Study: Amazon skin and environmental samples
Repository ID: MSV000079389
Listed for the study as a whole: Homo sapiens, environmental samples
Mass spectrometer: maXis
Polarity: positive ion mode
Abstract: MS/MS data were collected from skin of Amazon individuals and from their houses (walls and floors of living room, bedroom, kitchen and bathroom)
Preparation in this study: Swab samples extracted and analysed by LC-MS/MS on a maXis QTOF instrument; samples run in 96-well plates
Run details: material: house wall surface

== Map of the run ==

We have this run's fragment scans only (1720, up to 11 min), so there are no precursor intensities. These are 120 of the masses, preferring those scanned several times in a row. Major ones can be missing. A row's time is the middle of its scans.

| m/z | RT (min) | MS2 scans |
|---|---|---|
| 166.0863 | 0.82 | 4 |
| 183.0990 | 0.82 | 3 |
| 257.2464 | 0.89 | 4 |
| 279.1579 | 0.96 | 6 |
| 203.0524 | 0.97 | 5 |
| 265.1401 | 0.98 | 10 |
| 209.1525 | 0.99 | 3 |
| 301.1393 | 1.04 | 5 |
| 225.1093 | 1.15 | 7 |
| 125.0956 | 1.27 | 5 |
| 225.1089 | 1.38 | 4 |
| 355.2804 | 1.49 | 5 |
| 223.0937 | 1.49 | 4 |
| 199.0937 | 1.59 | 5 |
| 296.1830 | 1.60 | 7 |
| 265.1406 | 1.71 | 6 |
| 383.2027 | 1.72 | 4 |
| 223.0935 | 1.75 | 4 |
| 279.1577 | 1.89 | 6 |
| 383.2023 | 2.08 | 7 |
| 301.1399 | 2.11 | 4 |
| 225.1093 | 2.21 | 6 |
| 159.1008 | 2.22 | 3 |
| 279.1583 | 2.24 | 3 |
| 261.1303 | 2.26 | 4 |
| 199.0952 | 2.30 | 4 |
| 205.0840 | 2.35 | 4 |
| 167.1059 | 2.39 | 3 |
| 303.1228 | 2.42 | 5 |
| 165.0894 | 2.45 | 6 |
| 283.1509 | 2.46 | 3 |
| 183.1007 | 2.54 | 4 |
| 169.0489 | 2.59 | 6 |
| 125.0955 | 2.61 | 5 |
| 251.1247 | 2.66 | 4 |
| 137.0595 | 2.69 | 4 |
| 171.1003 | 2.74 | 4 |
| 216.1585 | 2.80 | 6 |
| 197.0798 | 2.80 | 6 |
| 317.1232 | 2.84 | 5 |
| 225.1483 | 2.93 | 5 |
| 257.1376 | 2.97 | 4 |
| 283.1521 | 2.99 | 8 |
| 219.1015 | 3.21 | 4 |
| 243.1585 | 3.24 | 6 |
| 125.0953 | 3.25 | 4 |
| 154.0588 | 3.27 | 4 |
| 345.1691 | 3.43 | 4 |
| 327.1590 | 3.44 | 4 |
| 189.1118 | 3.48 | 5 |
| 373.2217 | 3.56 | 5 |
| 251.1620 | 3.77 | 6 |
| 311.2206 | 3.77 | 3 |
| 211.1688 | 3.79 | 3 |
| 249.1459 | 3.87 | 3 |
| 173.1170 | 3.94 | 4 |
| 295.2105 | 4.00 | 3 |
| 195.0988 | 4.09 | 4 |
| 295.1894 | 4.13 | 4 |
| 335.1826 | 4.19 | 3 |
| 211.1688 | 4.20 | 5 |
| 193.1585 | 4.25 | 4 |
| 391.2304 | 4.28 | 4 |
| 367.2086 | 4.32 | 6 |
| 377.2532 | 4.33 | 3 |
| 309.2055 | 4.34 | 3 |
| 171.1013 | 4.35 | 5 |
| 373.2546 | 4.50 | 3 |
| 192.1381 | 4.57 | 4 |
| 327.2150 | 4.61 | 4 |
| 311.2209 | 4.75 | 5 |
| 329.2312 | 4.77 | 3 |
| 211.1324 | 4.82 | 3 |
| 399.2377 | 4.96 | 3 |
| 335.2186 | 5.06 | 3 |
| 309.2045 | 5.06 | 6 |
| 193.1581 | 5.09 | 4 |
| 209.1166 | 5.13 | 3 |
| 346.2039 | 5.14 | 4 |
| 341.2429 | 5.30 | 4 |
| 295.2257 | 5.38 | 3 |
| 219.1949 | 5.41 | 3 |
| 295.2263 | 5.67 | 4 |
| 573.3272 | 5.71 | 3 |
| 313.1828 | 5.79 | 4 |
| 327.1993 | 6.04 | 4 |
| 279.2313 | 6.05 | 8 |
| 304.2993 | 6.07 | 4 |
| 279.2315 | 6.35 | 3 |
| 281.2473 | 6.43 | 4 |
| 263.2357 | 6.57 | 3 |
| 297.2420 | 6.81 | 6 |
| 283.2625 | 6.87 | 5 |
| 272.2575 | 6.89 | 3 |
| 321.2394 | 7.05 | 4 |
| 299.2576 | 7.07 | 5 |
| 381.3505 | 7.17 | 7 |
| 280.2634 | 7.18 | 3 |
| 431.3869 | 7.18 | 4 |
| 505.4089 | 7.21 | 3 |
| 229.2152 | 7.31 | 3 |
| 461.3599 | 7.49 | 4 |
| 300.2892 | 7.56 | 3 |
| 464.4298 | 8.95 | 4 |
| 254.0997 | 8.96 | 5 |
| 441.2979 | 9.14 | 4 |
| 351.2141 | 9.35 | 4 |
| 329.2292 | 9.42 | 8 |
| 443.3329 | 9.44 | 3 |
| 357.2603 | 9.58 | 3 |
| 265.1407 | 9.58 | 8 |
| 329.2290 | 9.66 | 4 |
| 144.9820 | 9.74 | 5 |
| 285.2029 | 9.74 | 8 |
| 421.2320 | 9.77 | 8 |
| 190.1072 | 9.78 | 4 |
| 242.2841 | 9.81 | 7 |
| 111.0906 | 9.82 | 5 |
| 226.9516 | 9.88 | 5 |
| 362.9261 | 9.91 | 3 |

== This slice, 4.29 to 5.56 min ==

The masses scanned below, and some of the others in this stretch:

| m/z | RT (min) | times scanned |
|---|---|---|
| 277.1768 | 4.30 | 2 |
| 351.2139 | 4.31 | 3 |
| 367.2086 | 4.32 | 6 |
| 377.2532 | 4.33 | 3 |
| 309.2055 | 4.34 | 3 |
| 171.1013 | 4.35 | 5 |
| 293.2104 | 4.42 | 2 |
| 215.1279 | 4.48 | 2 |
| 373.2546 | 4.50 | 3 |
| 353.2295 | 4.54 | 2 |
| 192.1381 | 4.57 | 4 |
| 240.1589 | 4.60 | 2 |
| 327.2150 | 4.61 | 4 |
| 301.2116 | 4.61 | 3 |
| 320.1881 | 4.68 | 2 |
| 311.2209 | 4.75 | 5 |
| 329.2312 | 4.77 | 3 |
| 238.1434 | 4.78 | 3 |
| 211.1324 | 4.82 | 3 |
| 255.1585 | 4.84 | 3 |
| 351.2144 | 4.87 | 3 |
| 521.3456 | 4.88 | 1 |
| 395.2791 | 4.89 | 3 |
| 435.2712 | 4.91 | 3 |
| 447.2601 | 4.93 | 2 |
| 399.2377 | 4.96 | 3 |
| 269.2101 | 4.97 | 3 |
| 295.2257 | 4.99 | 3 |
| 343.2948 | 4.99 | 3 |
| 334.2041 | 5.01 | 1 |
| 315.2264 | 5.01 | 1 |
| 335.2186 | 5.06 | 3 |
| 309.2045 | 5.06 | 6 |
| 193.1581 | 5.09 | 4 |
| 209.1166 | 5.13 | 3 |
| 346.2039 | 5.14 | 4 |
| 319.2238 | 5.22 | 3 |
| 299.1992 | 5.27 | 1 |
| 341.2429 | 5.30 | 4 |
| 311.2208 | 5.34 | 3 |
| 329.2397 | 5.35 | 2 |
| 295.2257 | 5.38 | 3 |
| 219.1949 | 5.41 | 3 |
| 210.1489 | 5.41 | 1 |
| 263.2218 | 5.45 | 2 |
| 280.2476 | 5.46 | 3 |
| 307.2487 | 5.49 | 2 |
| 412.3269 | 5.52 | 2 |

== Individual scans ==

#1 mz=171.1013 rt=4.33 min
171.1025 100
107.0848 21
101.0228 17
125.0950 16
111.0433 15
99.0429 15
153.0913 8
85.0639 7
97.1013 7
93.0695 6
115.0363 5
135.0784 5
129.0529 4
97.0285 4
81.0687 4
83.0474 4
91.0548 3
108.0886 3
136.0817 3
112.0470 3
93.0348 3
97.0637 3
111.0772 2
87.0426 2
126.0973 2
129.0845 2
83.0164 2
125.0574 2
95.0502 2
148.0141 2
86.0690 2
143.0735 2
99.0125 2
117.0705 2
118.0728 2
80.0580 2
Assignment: Ion C9H15O3+, likely [M+H]+ of C9H14O3; structure open. (p = 0.93).
Peaks: m/z 85.0639 C5H9O+ (C4H6O2 lost) | m/z 91.0548 C7H7+ | m/z 93.0695 C7H9+ (C2H6O3 lost) | m/z 95.0502 C6H7O+ (C3H8O2 lost) | m/z 97.0285 C5H5O2+ (C4H10O lost) | m/z 97.1013 C7H13+ (C2H2O3 lost) | m/z 101.0228 C4H5O3+ (C5H10 lost) | m/z 107.0848 C8H11+ (CH2O2 + H2O lost) | m/z 111.0433 C6H7O2+ (C3H8O lost) | m/z 117.0705 C9H9+ (3 H2O lost) | m/z 153.0913 C9H13O2+ (H2O lost) | m/z 171.1025 C9H15O3+ (precursor)

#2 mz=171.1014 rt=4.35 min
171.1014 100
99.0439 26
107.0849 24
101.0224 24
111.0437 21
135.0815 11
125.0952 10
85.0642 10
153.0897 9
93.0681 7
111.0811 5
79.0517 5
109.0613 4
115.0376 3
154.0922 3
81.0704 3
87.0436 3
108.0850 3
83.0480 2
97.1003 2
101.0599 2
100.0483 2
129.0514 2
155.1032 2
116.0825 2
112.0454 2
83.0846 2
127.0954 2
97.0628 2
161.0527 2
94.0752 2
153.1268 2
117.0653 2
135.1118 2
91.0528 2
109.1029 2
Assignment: Ion formula C9H15O3+; adduct and structure open. (p = 1.00).
Peaks: m/z 81.0704 C6H9+ (C3H6O3 lost) | m/z 83.0846 C6H11+ (C3H4O3 lost) | m/z 85.0642 C5H9O+ (C4H6O2 lost) | m/z 87.0436 C4H7O2+ (C5H8O lost) | m/z 97.1003 C7H13+ (C2H2O3 lost) | m/z 99.0439 C5H7O2+ (C4H8O lost) | m/z 101.0224 C4H5O3+ (C5H10 lost) | m/z 101.0599 C5H9O2+ (C4H6O lost) | m/z 107.0849 C8H11+ (CH2O2 + H2O lost) | m/z 111.0437 C6H7O2+ (C3H8O lost) | m/z 111.0811 C7H11O+ (C2H4O2 lost) | m/z 125.0952 C8H13O+ (CH2O2 lost) | m/z 135.0815 C9H11O+ (2 H2O lost) | m/z 171.1014 C9H15O3+ (precursor)

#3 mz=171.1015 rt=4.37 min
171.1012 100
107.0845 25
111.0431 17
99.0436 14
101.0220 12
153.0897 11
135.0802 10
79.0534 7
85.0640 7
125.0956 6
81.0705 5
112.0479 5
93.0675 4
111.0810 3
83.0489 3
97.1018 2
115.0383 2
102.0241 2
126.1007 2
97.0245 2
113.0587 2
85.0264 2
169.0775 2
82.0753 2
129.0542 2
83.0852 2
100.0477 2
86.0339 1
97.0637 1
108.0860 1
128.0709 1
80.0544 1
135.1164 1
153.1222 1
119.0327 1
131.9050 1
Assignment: Ion formula C9H15O3+; adduct and structure open. (p = 1.00).
Peaks: m/z 79.0534 C6H7+ (C3H8O3 lost) | m/z 81.0705 C6H9+ (C3H6O3 lost) | m/z 83.0489 C5H7O+ (C4H8O2 lost) | m/z 83.0852 C6H11+ (C3H4O3 lost) | m/z 85.0640 C5H9O+ (C4H6O2 lost) | m/z 97.1018 C7H13+ (C2H2O3 lost) | m/z 99.0436 C5H7O2+ (C4H8O lost) | m/z 107.0845 C8H11+ (CH2O2 + H2O lost) | m/z 111.0431 C6H7O2+ (C3H8O lost) | m/z 111.0810 C7H11O+ (C2H4O2 lost) | m/z 113.0587 C6H9O2+ (C3H6O lost) | m/z 115.0383 C5H7O3+ (C4H8 lost) | m/z 125.0956 C8H13O+ (CH2O2 lost) | m/z 129.0542 C6H9O3+ (C3H6 lost) | m/z 135.0802 C9H11O+ (2 H2O lost) | m/z 171.1012 C9H15O3+ (precursor)

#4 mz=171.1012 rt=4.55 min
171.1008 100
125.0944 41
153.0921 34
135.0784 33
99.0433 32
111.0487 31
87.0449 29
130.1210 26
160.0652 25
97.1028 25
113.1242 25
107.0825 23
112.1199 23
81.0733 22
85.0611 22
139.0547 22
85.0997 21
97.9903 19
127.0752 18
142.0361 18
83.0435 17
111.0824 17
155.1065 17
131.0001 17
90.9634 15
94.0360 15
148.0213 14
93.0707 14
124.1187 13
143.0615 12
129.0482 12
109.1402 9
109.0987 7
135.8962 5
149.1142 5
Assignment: Best ion formula, uncertain: C9H15O3+.

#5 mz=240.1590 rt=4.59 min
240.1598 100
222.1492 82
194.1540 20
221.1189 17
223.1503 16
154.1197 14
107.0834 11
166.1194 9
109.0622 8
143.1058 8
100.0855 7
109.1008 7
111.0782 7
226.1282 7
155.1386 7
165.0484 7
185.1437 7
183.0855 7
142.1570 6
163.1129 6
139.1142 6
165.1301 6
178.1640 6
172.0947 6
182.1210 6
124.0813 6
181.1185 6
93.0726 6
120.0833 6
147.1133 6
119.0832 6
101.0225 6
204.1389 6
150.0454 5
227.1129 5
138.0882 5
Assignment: Ion formula C13H22NO3+; adduct and structure open. (p = 0.95).
Peaks: m/z 101.0225 C4H5O3+ | m/z 109.1008 C8H13+ | m/z 143.1058 C8H15O2+ (C5H7NO lost) | m/z 194.1540 C12H20NO+ (CH2O2 lost) | m/z 204.1389 C13H18NO+ (2 H2O lost) | m/z 222.1492 C13H20NO2+ (H2O lost) | m/z 240.1598 C13H22NO3+ (precursor)

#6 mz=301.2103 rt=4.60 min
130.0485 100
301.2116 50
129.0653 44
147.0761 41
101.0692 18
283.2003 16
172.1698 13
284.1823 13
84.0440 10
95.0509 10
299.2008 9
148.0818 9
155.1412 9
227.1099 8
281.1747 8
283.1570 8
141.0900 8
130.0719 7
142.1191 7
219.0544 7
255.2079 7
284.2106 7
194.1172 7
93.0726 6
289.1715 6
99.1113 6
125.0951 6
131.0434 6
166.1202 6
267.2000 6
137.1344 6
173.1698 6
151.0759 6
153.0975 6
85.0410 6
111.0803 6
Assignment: Ion formula C15H29N2O4+; adduct and structure open. This scan alone may not settle the call.

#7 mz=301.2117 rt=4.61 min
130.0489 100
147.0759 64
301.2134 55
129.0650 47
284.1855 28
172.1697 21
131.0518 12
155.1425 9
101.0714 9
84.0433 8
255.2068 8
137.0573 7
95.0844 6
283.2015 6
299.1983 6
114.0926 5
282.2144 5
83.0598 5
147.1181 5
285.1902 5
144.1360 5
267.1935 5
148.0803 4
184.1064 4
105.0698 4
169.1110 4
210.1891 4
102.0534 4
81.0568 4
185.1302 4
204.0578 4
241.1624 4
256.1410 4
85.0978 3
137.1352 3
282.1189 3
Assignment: Ion C15H29N2O4+, likely [M+H]+ of C15H28N2O4; structure open. (p = 0.96). Class: Carboxylic acids and derivatives.
Peaks: m/z 83.0598 C4H7N2+ | m/z 84.0433 C4H6NO+ | m/z 101.0714 C4H9N2O+ | m/z 129.0650 C5H9N2O2+ | m/z 130.0489 C5H8NO3+ | m/z 147.0759 C5H11N2O3+ | m/z 155.1425 C10H19O+ | m/z 172.1697 C10H22NO+ | m/z 255.2068 C14H27N2O2+ (CH2O2 lost) | m/z 283.2015 C15H27N2O3+ (H2O lost) | m/z 284.1855 C15H26NO4+ (NH3 lost) | m/z 301.2134 C15H29N2O4+ (precursor)

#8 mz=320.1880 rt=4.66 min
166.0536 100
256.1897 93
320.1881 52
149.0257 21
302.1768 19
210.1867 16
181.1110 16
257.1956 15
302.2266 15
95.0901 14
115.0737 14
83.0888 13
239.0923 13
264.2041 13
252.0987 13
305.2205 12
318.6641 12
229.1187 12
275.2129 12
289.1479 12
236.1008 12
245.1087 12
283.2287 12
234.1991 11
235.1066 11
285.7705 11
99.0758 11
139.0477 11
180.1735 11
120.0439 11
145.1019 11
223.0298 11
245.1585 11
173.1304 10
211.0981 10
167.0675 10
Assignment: Best ion formula, uncertain: C15H30NO4S+.

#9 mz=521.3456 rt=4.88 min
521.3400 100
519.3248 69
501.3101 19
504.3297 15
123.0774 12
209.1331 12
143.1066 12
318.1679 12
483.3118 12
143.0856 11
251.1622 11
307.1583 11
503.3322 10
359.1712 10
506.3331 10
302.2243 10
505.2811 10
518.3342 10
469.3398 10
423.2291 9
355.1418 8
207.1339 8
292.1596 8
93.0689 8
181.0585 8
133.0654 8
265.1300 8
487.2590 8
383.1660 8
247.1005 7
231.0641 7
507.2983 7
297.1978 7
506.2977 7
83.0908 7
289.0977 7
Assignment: Mass differences fit H2O to 503.3322. By mass alone: 143.0856 C11H11+. No confident formula. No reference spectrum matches.

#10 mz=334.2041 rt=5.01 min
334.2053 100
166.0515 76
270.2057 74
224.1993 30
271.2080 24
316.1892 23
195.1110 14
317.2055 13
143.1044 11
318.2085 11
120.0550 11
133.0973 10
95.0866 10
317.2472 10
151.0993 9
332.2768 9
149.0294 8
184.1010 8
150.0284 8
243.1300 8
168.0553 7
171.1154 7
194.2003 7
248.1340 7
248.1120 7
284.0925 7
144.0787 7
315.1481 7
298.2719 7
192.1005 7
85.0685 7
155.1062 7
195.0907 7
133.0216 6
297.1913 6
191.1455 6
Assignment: By mass alone: 120.0550 C6H6N3+, 95.0866 C7H11+. No confident formula. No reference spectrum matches.

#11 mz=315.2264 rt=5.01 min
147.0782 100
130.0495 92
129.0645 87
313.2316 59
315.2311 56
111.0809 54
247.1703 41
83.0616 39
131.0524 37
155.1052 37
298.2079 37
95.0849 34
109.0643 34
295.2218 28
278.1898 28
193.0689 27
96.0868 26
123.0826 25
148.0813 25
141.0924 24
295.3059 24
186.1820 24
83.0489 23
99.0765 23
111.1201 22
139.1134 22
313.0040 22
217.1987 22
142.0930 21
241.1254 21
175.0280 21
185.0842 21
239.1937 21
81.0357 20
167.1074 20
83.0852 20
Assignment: Mass differences fit C5H7NO3 to 186.1820. By mass alone: 130.0495 C5H8NO3+, 111.0809 C7H11O+, 95.0849 C7H11+, 83.0852 C6H11+. No confident formula. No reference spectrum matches.

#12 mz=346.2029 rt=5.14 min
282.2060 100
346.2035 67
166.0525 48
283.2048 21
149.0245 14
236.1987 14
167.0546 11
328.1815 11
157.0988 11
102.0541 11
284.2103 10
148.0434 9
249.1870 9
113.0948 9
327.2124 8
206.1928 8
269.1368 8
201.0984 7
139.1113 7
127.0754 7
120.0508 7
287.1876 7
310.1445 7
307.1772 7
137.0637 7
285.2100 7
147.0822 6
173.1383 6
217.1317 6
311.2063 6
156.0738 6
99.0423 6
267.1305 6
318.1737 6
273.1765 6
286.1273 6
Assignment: Ion C17H32NO4S+, likely [M+H]+ of C17H31NO4S; structure open. This scan alone may not settle the call. (p = 0.76).
Peaks: m/z 102.0541 C4H8NO2+ | m/z 127.0754 C7H11O2+ | m/z 137.0637 C5H13O2S+ | m/z 139.1113 C9H15O+ | m/z 148.0434 C5H10NO2S+ | m/z 166.0525 C5H12NO3S+ | m/z 249.1870 C13H29O2S+ (C4H3NO2 lost) | m/z 282.2060 C16H28NO3+ (CH4OS lost) | m/z 318.1737 C15H28NO4S+ (C2H4 lost) | m/z 346.2035 C17H32NO4S+ (precursor)

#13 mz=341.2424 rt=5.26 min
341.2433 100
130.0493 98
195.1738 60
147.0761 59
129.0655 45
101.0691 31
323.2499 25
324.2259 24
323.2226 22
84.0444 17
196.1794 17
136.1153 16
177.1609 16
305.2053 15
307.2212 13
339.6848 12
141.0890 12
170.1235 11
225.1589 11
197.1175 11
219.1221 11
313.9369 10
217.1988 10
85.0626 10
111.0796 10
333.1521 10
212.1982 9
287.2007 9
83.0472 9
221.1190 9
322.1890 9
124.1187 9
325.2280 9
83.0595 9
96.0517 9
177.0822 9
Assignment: Best ion formula, uncertain: C18H33N2O4+. This scan alone may not settle the call. (p = 0.80).
Peaks: m/z 83.0595 C4H7N2+ | m/z 84.0444 C4H6NO+ | m/z 111.0796 C7H11O+ | m/z 129.0655 C5H9N2O2+ | m/z 130.0493 C5H8NO3+ | m/z 147.0761 C5H11N2O3+ | m/z 177.1609 C8H21N2O2+ | m/z 195.1738 C13H23O+ | m/z 197.1175 C11H17O3+ | m/z 225.1589 C12H21N2O2+ | m/z 341.2433 C18H33N2O4+ (precursor)

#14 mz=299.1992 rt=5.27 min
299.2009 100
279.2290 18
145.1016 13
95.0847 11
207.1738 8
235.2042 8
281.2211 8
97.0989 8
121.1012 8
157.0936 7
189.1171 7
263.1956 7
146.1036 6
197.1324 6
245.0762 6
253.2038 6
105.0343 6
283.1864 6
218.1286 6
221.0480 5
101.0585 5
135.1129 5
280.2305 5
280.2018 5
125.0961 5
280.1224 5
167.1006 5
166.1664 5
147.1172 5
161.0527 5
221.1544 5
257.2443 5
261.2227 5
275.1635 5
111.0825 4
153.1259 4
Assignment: By mass alone: 147.1172 C11H15+, 145.1016 C11H13+, 121.1012 C9H13+, 95.0847 C7H11+. No confident formula. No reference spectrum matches.

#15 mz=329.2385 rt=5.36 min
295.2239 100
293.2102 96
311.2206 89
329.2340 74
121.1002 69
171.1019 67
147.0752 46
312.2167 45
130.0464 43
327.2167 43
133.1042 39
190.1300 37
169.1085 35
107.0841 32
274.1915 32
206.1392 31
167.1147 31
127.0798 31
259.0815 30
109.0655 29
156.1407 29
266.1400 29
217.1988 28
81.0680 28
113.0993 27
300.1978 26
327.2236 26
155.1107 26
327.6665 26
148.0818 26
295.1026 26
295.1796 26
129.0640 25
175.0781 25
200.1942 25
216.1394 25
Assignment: Mass differences fit C5H7NO3 to 200.1942. By mass alone: 109.0655 C7H9O+. No confident formula. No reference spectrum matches.

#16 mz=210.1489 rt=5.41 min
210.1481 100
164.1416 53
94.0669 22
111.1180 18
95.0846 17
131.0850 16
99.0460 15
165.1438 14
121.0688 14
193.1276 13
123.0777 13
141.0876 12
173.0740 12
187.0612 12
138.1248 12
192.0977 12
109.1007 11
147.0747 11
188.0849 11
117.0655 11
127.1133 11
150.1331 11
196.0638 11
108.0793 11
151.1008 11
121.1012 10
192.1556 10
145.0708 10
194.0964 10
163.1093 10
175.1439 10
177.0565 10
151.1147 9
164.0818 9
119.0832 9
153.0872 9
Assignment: Best ion formula, uncertain: C12H20NO2+. Another ion of the same compound would help confirm this.

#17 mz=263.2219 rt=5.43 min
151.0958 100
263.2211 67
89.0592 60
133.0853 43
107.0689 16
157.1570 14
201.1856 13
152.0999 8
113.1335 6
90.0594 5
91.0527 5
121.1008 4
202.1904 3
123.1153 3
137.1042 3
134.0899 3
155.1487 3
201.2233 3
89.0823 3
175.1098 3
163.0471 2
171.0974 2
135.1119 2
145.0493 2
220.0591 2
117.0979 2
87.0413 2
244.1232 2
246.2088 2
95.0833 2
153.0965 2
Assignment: Ion C14H31O4+, likely [M+H]+ of C14H30O4; structure open. (p = 0.97). Class: Organooxygen compounds.
Peaks: m/z 113.1335 C8H17+ | m/z 151.0958 C6H15O4+ | m/z 201.1856 C12H25O2+ (C2H6O2 lost) | m/z 263.2211 C14H31O4+ (precursor)
Chance of each structure for C14H30O4 [M+H]+: 2-[2-(2-octoxyethoxy)ethoxy]ethanol, CCCCCCCCOCCOCCOCCO: 0.50 | 2-[2-[2-(2-ethylhexoxy)ethoxy]ethoxy]ethanol, CCCCC(CC)COCCOCCOCCO: 0.04 | other: 0.46

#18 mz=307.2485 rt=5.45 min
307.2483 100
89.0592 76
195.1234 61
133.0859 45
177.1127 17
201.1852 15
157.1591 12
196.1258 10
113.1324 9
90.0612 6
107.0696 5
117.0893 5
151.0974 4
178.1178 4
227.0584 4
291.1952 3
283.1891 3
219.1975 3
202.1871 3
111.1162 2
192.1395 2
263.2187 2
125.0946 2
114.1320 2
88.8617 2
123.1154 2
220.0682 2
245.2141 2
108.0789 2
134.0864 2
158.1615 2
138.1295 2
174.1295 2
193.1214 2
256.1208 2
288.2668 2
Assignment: Ion formula C16H35O5+; adduct and structure open. (p = 1.00). Class: Organooxygen compounds.
Peaks: m/z 89.0592 C4H9O2+ | m/z 107.0696 C4H11O3+ | m/z 113.1324 C8H17+ | m/z 133.0859 C6H13O3+ | m/z 151.0974 C6H15O4+ | m/z 157.1591 C10H21O+ | m/z 177.1127 C8H17O4+ | m/z 195.1234 C8H19O5+ | m/z 201.1852 C12H25O2+ | m/z 307.2483 C16H35O5+ (precursor)

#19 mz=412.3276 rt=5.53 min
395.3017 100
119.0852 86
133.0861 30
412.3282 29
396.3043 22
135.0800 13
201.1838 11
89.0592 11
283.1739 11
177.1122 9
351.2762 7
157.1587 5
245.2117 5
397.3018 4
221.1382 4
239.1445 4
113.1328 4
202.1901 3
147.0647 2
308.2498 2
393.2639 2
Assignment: Ion C20H46NO7+, likely [M+NH4]+ of C20H42O7; structure open. (p = 0.96). Class: Organooxygen compounds.
Peaks: m/z 89.0592 C4H9O2+ | m/z 119.0852 C9H11+ | m/z 133.0861 C6H13O3+ | m/z 135.0800 C9H11O+ | m/z 157.1587 C10H21O+ | m/z 177.1122 C8H17O4+ | m/z 201.1838 C12H25O2+ | m/z 221.1382 C10H21O5+ | m/z 283.1739 C12H27O7+ | m/z 351.2762 C18H39O6+ (C2H7NO lost) | m/z 395.3017 C20H43O7+ (NH3 lost) | m/z 412.3282 C20H46NO7+ (precursor)
Chance of each structure for C20H42O7 [M+NH4]+: CCCCCCCCOCCOCCOCCOCCOCCOCCO: 0.47 | other: 0.53

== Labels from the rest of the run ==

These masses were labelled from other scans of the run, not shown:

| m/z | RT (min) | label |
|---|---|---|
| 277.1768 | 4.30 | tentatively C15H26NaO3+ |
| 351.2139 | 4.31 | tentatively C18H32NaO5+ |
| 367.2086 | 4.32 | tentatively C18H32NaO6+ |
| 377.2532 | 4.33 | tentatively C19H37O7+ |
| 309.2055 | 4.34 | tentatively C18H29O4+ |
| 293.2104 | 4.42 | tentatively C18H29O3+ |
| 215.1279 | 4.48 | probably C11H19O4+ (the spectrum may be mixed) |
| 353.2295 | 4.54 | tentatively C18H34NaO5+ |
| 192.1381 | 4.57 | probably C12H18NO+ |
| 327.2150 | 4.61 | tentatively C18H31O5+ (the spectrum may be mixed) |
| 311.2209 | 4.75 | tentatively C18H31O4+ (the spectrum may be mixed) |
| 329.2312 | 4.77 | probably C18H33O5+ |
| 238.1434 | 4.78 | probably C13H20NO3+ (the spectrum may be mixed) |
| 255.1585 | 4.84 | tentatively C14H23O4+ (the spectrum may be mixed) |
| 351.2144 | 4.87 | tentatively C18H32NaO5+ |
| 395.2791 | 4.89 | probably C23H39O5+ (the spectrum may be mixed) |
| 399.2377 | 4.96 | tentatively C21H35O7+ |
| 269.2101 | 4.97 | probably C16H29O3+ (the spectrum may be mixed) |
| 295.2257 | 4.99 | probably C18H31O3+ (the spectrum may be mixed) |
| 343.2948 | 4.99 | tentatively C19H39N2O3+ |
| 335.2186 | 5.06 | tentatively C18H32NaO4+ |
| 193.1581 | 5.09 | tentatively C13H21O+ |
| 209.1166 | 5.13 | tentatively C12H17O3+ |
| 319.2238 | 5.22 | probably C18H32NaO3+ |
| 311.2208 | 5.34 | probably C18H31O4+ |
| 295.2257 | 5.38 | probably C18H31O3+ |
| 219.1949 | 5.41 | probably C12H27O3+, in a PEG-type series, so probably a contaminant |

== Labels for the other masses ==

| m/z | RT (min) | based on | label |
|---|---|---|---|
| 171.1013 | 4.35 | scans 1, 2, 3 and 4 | probably C9H14O3 [M+H]+ |
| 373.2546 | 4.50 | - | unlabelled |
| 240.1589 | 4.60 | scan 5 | C13H22NO3+ |
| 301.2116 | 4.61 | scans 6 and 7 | probably C15H28N2O4 [M+H]+ |
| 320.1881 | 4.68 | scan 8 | tentatively C15H30NO4S+ |
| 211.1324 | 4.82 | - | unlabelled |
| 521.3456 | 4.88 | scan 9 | unlabelled |
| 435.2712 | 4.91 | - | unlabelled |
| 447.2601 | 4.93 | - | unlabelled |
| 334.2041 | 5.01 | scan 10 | unlabelled |
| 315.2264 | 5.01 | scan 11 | unlabelled |
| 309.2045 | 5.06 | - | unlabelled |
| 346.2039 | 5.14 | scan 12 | probably C17H31NO4S [M+H]+ |
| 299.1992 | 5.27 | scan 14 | unlabelled |
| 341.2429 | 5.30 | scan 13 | tentatively C18H33N2O4+ |
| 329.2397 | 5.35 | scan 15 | unlabelled |
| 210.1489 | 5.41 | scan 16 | tentatively C12H20NO2+ |
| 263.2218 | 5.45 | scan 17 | probably C14H30O4 [M+H]+, in a PEG-type series, so probably a contaminant |
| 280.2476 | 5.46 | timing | probably [M+NH4]+ of the molecule that gives 263.2218 (C14H30O4), in a PEG-type series, so probably a contaminant |
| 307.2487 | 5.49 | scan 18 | C16H35O5+, in a PEG-type series, so probably a contaminant |
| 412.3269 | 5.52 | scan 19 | probably C20H42O7 [M+NH4]+ |

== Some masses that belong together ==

- At 5.45 min, 2 masses probably come from one molecule, C14H30O4, in a PEG-type series, so probably a contaminant: 263.2218 [M+H]+ and 280.2476 [M+NH4]+.